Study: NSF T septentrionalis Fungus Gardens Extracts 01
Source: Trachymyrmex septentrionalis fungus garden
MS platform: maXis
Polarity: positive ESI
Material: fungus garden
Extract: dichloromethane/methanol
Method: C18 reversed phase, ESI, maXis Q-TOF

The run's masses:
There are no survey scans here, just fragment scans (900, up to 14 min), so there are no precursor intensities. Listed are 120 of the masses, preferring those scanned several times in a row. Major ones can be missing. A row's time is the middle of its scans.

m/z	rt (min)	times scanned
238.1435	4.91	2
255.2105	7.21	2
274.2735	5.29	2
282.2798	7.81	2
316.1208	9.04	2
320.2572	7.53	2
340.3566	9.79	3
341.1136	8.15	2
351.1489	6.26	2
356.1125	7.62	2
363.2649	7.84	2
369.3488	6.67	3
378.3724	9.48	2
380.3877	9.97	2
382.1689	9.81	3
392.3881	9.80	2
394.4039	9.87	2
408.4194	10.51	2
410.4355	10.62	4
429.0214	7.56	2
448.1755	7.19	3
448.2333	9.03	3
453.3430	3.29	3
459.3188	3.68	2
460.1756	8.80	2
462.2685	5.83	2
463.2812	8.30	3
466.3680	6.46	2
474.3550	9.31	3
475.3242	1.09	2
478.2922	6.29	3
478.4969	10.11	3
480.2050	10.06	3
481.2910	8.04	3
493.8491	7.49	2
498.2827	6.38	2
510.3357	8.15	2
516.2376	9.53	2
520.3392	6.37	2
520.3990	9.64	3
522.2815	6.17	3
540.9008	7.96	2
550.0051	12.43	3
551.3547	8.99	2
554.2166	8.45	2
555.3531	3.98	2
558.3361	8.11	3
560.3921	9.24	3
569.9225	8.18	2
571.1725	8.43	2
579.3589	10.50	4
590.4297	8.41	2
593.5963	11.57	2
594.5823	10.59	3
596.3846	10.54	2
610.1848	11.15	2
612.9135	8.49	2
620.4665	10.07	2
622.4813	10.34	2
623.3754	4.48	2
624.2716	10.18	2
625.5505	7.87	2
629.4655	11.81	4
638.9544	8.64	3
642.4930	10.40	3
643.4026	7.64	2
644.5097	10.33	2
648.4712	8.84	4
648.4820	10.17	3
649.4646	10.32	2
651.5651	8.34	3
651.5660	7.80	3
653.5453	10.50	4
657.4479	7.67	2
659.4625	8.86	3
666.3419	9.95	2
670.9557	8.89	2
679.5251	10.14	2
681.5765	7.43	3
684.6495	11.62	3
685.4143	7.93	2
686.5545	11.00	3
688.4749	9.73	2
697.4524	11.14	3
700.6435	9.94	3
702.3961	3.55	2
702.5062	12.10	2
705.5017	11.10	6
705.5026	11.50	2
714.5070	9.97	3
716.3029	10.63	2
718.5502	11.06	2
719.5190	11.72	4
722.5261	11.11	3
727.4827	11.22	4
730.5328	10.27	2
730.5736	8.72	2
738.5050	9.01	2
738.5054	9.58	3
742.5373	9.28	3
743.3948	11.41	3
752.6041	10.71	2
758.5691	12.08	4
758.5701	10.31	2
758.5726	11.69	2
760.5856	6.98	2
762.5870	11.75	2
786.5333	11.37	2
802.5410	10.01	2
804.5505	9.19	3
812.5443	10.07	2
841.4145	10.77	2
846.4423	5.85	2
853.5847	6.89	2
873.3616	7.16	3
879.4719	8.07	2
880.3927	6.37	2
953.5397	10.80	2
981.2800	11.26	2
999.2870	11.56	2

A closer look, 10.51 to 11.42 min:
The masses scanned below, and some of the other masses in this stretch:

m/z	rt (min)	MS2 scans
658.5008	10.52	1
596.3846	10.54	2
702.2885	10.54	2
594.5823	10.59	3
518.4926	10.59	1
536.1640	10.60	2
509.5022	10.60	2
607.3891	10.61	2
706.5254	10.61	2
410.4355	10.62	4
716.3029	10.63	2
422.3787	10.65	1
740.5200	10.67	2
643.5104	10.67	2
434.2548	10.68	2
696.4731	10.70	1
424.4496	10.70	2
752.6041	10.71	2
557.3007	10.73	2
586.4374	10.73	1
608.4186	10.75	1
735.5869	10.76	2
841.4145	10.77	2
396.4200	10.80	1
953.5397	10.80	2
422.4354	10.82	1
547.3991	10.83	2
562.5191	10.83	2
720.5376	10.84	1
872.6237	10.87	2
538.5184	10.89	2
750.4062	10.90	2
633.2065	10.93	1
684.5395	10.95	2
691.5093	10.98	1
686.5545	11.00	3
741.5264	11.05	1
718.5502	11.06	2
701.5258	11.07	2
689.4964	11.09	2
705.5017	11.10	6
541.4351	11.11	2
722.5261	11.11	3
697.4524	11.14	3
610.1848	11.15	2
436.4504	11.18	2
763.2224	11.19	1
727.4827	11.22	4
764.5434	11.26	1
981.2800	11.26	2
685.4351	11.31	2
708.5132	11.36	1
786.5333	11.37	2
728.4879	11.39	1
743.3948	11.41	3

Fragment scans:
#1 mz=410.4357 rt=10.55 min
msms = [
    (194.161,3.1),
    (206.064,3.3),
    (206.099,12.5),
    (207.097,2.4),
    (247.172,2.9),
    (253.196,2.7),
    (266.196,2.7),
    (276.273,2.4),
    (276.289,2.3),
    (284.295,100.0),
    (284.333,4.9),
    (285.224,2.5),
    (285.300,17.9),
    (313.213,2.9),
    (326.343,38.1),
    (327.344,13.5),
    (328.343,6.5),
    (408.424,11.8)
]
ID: Ion C27H56NO+, likely [M+H]+ of C27H55NO; structure open. This scan alone may not settle the call.
Candidates for C27H55NO [M+H]+, with the chance of each: N-nonyloctadecanamide, CCCCCCCCCCCCCCCCCC(=O)NCCCCCCCCC: 12%; other: 88%
Assigned peaks: 326.343: C21H44NO+ (C6H12 lost); 284.295: C18H38NO+

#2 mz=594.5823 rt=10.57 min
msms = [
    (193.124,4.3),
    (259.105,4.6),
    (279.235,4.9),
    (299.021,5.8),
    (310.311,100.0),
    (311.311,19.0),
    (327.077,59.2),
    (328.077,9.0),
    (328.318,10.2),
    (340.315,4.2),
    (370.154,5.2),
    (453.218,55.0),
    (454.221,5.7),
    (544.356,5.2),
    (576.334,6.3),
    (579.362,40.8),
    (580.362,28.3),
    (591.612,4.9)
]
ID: Best ion formula, uncertain: C38H76NO3+. Much of the strong signal is not assigned to this ion.

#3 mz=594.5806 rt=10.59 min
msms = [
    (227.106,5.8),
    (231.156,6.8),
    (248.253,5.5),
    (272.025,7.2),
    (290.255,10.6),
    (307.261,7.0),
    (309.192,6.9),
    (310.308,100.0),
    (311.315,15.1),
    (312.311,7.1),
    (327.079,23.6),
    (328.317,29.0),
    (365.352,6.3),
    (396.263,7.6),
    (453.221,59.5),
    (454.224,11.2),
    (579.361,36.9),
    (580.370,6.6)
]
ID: Best ion formula, uncertain: C38H76NO3+. Much of the strong signal is not assigned to this ion.

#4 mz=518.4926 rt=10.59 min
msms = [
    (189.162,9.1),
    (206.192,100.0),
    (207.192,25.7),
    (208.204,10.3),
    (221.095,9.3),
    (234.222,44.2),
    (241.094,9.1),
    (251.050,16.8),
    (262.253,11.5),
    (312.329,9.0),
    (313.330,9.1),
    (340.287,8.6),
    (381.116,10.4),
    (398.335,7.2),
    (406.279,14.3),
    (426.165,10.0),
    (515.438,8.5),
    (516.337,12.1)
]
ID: Best ion formula, uncertain: C34H64NO2+.

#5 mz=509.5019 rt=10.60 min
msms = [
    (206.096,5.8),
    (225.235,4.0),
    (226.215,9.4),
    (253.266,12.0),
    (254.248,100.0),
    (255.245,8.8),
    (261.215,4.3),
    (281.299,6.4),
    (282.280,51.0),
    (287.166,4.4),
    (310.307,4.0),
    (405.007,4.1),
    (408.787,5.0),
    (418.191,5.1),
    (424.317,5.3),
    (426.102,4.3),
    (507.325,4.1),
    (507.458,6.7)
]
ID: Tentatively N-[2-(tetradecanoylamino)ethyl]hexadecanamide, CCCCCCCCCCCCCCCC(=O)NCCNC(=O)CCCCCCCCCCCCC or a related isomer (C32H64N2O2, [M+H]+).
Assigned peaks: 254.248: C16H32NO+

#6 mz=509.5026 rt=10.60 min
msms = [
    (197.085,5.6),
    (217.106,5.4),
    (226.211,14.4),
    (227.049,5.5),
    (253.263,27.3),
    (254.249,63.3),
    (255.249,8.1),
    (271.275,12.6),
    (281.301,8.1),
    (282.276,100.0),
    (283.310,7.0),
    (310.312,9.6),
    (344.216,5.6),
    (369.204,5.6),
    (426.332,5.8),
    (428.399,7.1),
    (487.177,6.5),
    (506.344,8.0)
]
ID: Ion formula C32H65N2O2+; adduct and structure open. This scan alone may not settle the call.

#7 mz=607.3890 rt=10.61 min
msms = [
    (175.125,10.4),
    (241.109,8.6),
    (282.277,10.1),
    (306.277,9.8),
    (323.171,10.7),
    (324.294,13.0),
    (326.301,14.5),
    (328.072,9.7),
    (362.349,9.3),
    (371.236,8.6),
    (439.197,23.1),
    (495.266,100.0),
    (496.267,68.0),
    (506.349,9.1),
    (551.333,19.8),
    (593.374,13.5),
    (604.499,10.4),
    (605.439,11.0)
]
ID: Best ion formula, uncertain: C38H56O4P+. This scan alone may not settle the call.

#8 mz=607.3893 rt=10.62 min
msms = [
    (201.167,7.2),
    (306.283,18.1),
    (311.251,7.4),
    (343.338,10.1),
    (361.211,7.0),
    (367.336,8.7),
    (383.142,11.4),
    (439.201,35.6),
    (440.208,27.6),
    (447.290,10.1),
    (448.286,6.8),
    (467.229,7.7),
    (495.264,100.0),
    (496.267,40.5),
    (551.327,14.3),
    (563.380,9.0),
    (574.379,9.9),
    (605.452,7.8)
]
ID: Best ion formula, uncertain: C38H56O4P+. This scan alone may not settle the call.
Assigned peaks: 551.327: C34H48O4P+ (C4H8 lost); 495.264: C30H40O4P+; 439.201: C26H32O4P+; 367.336: C27H43+

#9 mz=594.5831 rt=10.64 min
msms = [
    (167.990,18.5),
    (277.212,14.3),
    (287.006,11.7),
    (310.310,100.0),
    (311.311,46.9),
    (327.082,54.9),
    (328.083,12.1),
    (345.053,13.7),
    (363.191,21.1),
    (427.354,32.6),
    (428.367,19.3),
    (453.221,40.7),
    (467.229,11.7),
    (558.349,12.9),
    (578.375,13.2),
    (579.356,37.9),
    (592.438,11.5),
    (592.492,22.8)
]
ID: Best ion formula, uncertain: C38H76NO3+. This scan alone may not settle the call. Much of the strong signal is not assigned to this ion.

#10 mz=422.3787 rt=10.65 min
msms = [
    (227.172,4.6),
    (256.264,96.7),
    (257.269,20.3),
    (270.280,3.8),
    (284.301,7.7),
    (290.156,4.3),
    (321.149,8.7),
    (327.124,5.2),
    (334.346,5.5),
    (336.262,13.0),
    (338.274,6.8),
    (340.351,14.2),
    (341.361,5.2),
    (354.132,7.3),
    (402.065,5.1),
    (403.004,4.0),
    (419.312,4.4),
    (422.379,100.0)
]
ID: Best ion formula, uncertain: C30H48N+. This scan alone may not settle the call. Much of the strong signal is not assigned to this ion.

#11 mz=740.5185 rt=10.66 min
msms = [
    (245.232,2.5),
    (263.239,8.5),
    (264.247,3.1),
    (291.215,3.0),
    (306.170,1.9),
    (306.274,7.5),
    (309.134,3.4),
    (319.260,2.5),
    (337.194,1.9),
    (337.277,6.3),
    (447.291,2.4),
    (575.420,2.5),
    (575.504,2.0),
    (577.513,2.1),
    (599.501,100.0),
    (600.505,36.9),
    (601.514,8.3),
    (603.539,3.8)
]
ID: Level 3: PE 36:4 | C41H74NO8P | [M+H]+. Only the total of carbons and double bonds is known.
Assigned peaks: 599.501: C39H67O4+

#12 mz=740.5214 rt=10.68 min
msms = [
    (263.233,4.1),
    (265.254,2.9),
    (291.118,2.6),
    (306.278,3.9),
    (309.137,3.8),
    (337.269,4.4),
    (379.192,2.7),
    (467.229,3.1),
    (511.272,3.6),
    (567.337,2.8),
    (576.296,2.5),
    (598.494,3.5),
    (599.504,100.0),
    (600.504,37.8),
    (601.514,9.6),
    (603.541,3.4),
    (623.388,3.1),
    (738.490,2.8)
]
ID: Lipid: PE 36:4 (C41H74NO8P, [M+H]+). Only the total of carbons and double bonds is known.
Assigned peaks: 599.504: C39H67O4+

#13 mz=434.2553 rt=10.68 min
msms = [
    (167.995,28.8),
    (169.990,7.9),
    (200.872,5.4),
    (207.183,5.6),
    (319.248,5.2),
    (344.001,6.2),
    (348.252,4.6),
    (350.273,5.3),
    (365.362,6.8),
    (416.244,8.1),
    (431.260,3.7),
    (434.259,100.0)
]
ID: Losses from the precursor: H2O to 416.244. Candidate ion formulas, none certain: C21H40NO6S+, score 0.53. The first would be C21H39NO6S as [M+H]+. Assuming C21H40NO6S+: fragments: 416.244 C21H38NO5S+, 350.273 C18H40NO3S+, 348.252 C21H34NO3+, 319.248 C17H35O5+, 169.990 C6H4NO3S+, 167.995 C3H6NO5S+.

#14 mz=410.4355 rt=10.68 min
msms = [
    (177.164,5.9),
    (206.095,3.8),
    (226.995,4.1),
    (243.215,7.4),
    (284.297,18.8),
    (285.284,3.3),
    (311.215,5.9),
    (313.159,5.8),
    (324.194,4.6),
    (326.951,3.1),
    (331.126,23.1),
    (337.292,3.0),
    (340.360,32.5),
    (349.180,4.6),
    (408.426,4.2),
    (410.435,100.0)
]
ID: Ion formula C27H56NO+; adduct and structure open. This scan alone may not settle the call.

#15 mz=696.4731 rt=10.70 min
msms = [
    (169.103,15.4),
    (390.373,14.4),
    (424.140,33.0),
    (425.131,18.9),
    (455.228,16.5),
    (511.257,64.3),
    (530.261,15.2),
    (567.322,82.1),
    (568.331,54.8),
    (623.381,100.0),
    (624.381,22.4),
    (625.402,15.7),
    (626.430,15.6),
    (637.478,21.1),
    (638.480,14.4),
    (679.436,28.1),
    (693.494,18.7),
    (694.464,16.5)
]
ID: Best ion formula, uncertain: C40H68NNaO5P+. This scan alone may not settle the call.
Assigned peaks: 624.381: C35H56NNaO5P+ (C5H12 lost); 623.381: C36H57NaO5P+ (C4H11N lost); 568.331: C32H50NaO5P+•; 567.322: C32H49NaO5P+; 511.257: C28H41NaO5P+; 390.373: C26H48NO+

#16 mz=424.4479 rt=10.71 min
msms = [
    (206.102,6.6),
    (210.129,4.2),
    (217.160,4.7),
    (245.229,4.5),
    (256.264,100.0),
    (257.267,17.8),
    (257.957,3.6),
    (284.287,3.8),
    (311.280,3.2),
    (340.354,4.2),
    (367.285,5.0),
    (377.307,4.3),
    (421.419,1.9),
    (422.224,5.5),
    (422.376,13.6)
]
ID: Ion C28H58NO+, likely [M+H]+ of C28H57NO; structure open.
Candidates for C28H57NO [M+H]+, with the chance of each: N-dodecylhexadecanamide, CCCCCCCCCCCCCCCC(=O)NCCCCCCCCCCCC: 20%; other: 80%
Assigned peaks: 256.264: C16H34NO+

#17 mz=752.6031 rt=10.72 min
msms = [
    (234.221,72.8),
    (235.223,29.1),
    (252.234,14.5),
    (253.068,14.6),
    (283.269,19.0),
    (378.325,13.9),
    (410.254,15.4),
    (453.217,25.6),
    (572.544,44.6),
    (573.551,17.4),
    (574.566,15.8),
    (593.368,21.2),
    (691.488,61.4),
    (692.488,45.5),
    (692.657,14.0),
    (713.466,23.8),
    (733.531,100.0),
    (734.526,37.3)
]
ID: Best ion formula, uncertain: C44H82NO8+. Much of the strong signal is not assigned to this ion.

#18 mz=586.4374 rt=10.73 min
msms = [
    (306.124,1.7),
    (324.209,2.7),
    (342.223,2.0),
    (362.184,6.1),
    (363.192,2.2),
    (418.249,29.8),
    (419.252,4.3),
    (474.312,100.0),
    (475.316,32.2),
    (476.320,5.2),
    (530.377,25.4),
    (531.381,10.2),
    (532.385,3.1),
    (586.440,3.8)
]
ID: Ion C36H61NO3P+, likely [M+H]+ of C36H60NO3P; structure open.
Candidates for C36H60NO3P [M+H]+, with the chance of each: CCCCN(CCCC)P(=O)(Oc1ccc(C(C)(C)C)cc1C(C)(C)C)Oc1ccc(C(C)(C)C)cc1C(C)(C)C (in silico): 11%; CC(C)(C)c1cc(C(C)(C)C)c(OP(N)(=O)Oc2c(C(C)(C)C)cc(C(C)(C)C)cc2C(C)(C)C)c(C(C)(C)C)c1 (in silico): 3%; other: 86%
Assigned peaks: 586.440: C36H61NO3P+ (precursor); 530.377: C32H53NO3P+ (C4H8 lost); 474.312: C28H45NO3P+; 418.249: C24H37NO3P+

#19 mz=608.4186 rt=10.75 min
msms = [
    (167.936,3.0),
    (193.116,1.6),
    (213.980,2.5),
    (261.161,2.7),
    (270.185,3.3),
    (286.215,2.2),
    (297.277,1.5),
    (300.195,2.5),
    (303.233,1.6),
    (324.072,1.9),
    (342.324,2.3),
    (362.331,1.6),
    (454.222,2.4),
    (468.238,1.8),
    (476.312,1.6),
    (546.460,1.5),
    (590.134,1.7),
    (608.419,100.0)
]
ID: Appears at about the same time as scan 18, and together they fit one molecule, C36H60NO3P, as [M+H]+ there and [M+Na]+ here. The ion is then C36H60NNaO3P+.

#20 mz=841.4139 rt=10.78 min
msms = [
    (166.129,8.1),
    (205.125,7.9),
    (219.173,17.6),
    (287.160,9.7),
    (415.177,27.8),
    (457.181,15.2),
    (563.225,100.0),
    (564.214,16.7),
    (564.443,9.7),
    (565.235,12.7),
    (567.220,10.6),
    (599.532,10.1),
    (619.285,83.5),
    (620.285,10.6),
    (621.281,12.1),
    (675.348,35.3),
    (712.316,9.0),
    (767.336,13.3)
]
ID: [M+H]+ of C49H60O12; best candidate, uncertain: CC(C)(C)c1cc(CCC(=O)OCC(COC(=O)CCc2ccc(O)cc2)(COC(=O)CCc2ccc(O)cc2)COC(=O)CCc2ccc(O)cc2)cc(C(C)(C)C)c1O. This scan alone may not settle the call.
Candidates for C49H60O12 [M+H]+, with the chance of each: CC(C)(C)c1cc(CCC(=O)OCC(COC(=O)CCc2ccc(O)cc2)(COC(=O)CCc2ccc(O)cc2)COC(=O)CCc2ccc(O)cc2)cc(C(C)(C)C)c1O: 59%; other: 41%
Assigned peaks: 675.348: C47H47O4+; 621.281: C39H41O7+; 567.220: C31H35O10+; 564.214: C35H32O7+•; 563.225: C32H35O9+; 457.181: C32H25O3+; 415.177: C23H27O7+

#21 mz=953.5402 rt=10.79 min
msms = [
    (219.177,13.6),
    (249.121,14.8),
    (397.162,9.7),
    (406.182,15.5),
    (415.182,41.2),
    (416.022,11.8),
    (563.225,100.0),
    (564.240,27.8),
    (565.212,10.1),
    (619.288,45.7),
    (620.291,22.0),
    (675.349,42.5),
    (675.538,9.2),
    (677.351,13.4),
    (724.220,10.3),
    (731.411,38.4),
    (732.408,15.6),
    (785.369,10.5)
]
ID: Best ion formula, uncertain: C56H74N4NaO8+. Another ion of the same compound would help confirm this.
Assigned peaks: 675.349: C39H48N4NaO5+; 565.212: C35H30N2NaO4+; 564.240: C35H34NO6+; 563.225: C31H32N4NaO5+; 249.121: C11H18N2NaO3+

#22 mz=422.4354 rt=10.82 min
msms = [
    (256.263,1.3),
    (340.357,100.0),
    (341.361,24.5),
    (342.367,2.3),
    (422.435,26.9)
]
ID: [M+H]+ of C28H55NO; probably N-cyclohexyldocosanamide, CCCCCCCCCCCCCCCCCCCCCC(=O)NC1CCCCC1 or a near isomer.
Assigned peaks: 422.435: C28H56NO+ (precursor); 340.357: C22H46NO+ (C6H10 lost)

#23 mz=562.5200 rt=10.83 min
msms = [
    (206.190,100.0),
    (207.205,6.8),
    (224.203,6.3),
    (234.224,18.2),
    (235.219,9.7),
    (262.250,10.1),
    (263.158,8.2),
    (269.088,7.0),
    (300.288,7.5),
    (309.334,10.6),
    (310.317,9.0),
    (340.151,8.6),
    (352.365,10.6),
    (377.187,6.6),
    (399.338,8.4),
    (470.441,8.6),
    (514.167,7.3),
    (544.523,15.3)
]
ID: A weak lead: Cer 36:3;O2, C36H67NO3, [M+H]+.
Assigned peaks: 300.288: C18H38NO2+; 206.190: C14H24N+

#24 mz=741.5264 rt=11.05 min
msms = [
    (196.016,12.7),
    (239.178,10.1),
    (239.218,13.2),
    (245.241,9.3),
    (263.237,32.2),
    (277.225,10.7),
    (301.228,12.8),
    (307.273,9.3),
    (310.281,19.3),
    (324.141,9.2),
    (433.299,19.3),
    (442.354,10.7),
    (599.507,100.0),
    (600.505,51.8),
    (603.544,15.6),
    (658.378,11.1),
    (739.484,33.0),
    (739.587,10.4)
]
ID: Best ion formula, uncertain: C41H75NO8P+. What was isolated is the M+1 isotope of that ion.

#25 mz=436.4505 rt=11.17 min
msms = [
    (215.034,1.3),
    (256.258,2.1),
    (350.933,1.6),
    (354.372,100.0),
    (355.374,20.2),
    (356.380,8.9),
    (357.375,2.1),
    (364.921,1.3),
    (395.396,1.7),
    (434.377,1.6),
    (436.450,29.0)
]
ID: Ion formula C29H58NO+; adduct and structure open.
Candidates for C29H57NO [M+H]+, with the chance of each: N-cyclohexyl-N-methyldocosanamide, CCCCCCCCCCCCCCCCCCCCCC(=O)N(C)C1CCCCC1: 12%; CCCCCCCCCCCCCCCCCCCCCCC(=O)NC1CCCCC1 (in silico): 8%; other: 80%
Assigned peaks: 436.450: C29H58NO+ (precursor); 354.372: C23H48NO+ (C6H10 lost)

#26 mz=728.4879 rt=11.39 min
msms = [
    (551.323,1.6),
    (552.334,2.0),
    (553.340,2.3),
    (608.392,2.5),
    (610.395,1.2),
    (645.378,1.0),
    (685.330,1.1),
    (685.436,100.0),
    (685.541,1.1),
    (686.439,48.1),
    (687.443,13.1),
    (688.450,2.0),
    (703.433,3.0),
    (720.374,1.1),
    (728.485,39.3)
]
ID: Candidate ion formulas, none certain: C46H66NO6+, score 0.24.

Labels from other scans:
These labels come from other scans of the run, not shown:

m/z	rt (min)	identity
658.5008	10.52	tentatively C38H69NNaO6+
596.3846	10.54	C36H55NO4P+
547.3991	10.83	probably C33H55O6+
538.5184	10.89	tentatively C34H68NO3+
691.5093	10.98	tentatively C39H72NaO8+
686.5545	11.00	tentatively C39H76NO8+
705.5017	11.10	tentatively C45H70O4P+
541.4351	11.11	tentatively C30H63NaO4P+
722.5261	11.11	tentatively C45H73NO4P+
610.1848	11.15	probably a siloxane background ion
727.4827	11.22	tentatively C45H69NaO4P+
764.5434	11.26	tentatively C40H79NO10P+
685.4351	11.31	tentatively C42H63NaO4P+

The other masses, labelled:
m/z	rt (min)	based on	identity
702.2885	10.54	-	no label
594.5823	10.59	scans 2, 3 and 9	tentatively C38H76NO3+ (the spectrum may be mixed)
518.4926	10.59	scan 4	tentatively C34H64NO2+
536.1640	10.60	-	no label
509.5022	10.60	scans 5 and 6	tentatively N-[2-(tetradecanoylamino)ethyl]hexadecanamide or an isomer, C32H64N2O2 [M+H]+, usually a lab contaminant
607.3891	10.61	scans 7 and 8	tentatively C38H56O4P+
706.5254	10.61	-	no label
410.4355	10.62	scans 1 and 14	probably C27H55NO [M+H]+
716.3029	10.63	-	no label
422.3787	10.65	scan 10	tentatively C30H48N+ (the spectrum may be mixed)
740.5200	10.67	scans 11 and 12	PE 36:4, C41H74NO8P [M+H]+
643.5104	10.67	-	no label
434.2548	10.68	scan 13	no label
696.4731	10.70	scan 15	tentatively C40H68NNaO5P+
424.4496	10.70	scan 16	probably C28H57NO [M+H]+
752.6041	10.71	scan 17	tentatively C44H82NO8+ (the spectrum may be mixed)
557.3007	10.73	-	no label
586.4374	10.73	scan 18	probably C36H60NO3P [M+H]+
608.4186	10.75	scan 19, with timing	probably [M+Na]+ of the molecule that gives 586.4374 (C36H60NO3P)
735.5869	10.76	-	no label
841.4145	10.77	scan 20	tentatively CC(C)(C)c1cc(CCC(=O)OCC(COC(=O)CCc2ccc(O)cc2)(COC(=O)CCc2ccc(O)cc2)COC(=O)CCc2ccc(O)cc2)cc(C(C)(C)C)c1O, C49H60O12 [M+H]+, usually a lab contaminant
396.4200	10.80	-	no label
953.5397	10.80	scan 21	tentatively C56H74N4NaO8+
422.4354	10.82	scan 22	likely N-cyclohexyldocosanamide or an isomer, C28H55NO [M+H]+, usually a lab contaminant
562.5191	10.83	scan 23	tentatively Cer 36:3;O2, C36H67NO3 [M+H]+
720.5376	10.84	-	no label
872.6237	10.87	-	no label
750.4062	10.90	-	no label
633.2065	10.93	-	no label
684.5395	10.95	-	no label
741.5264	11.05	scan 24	perhaps an isotope peak of C41H75NO8P+
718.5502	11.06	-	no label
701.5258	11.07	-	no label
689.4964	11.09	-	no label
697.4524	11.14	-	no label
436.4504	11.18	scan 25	C29H58NO+
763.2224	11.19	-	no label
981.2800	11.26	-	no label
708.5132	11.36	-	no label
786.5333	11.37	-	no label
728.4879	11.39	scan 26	no label
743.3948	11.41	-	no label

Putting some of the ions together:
- At 10.73 min, 2 masses probably come from one molecule, C36H60NO3P: 586.4374 [M+H]+ and 608.4186 [M+Na]+.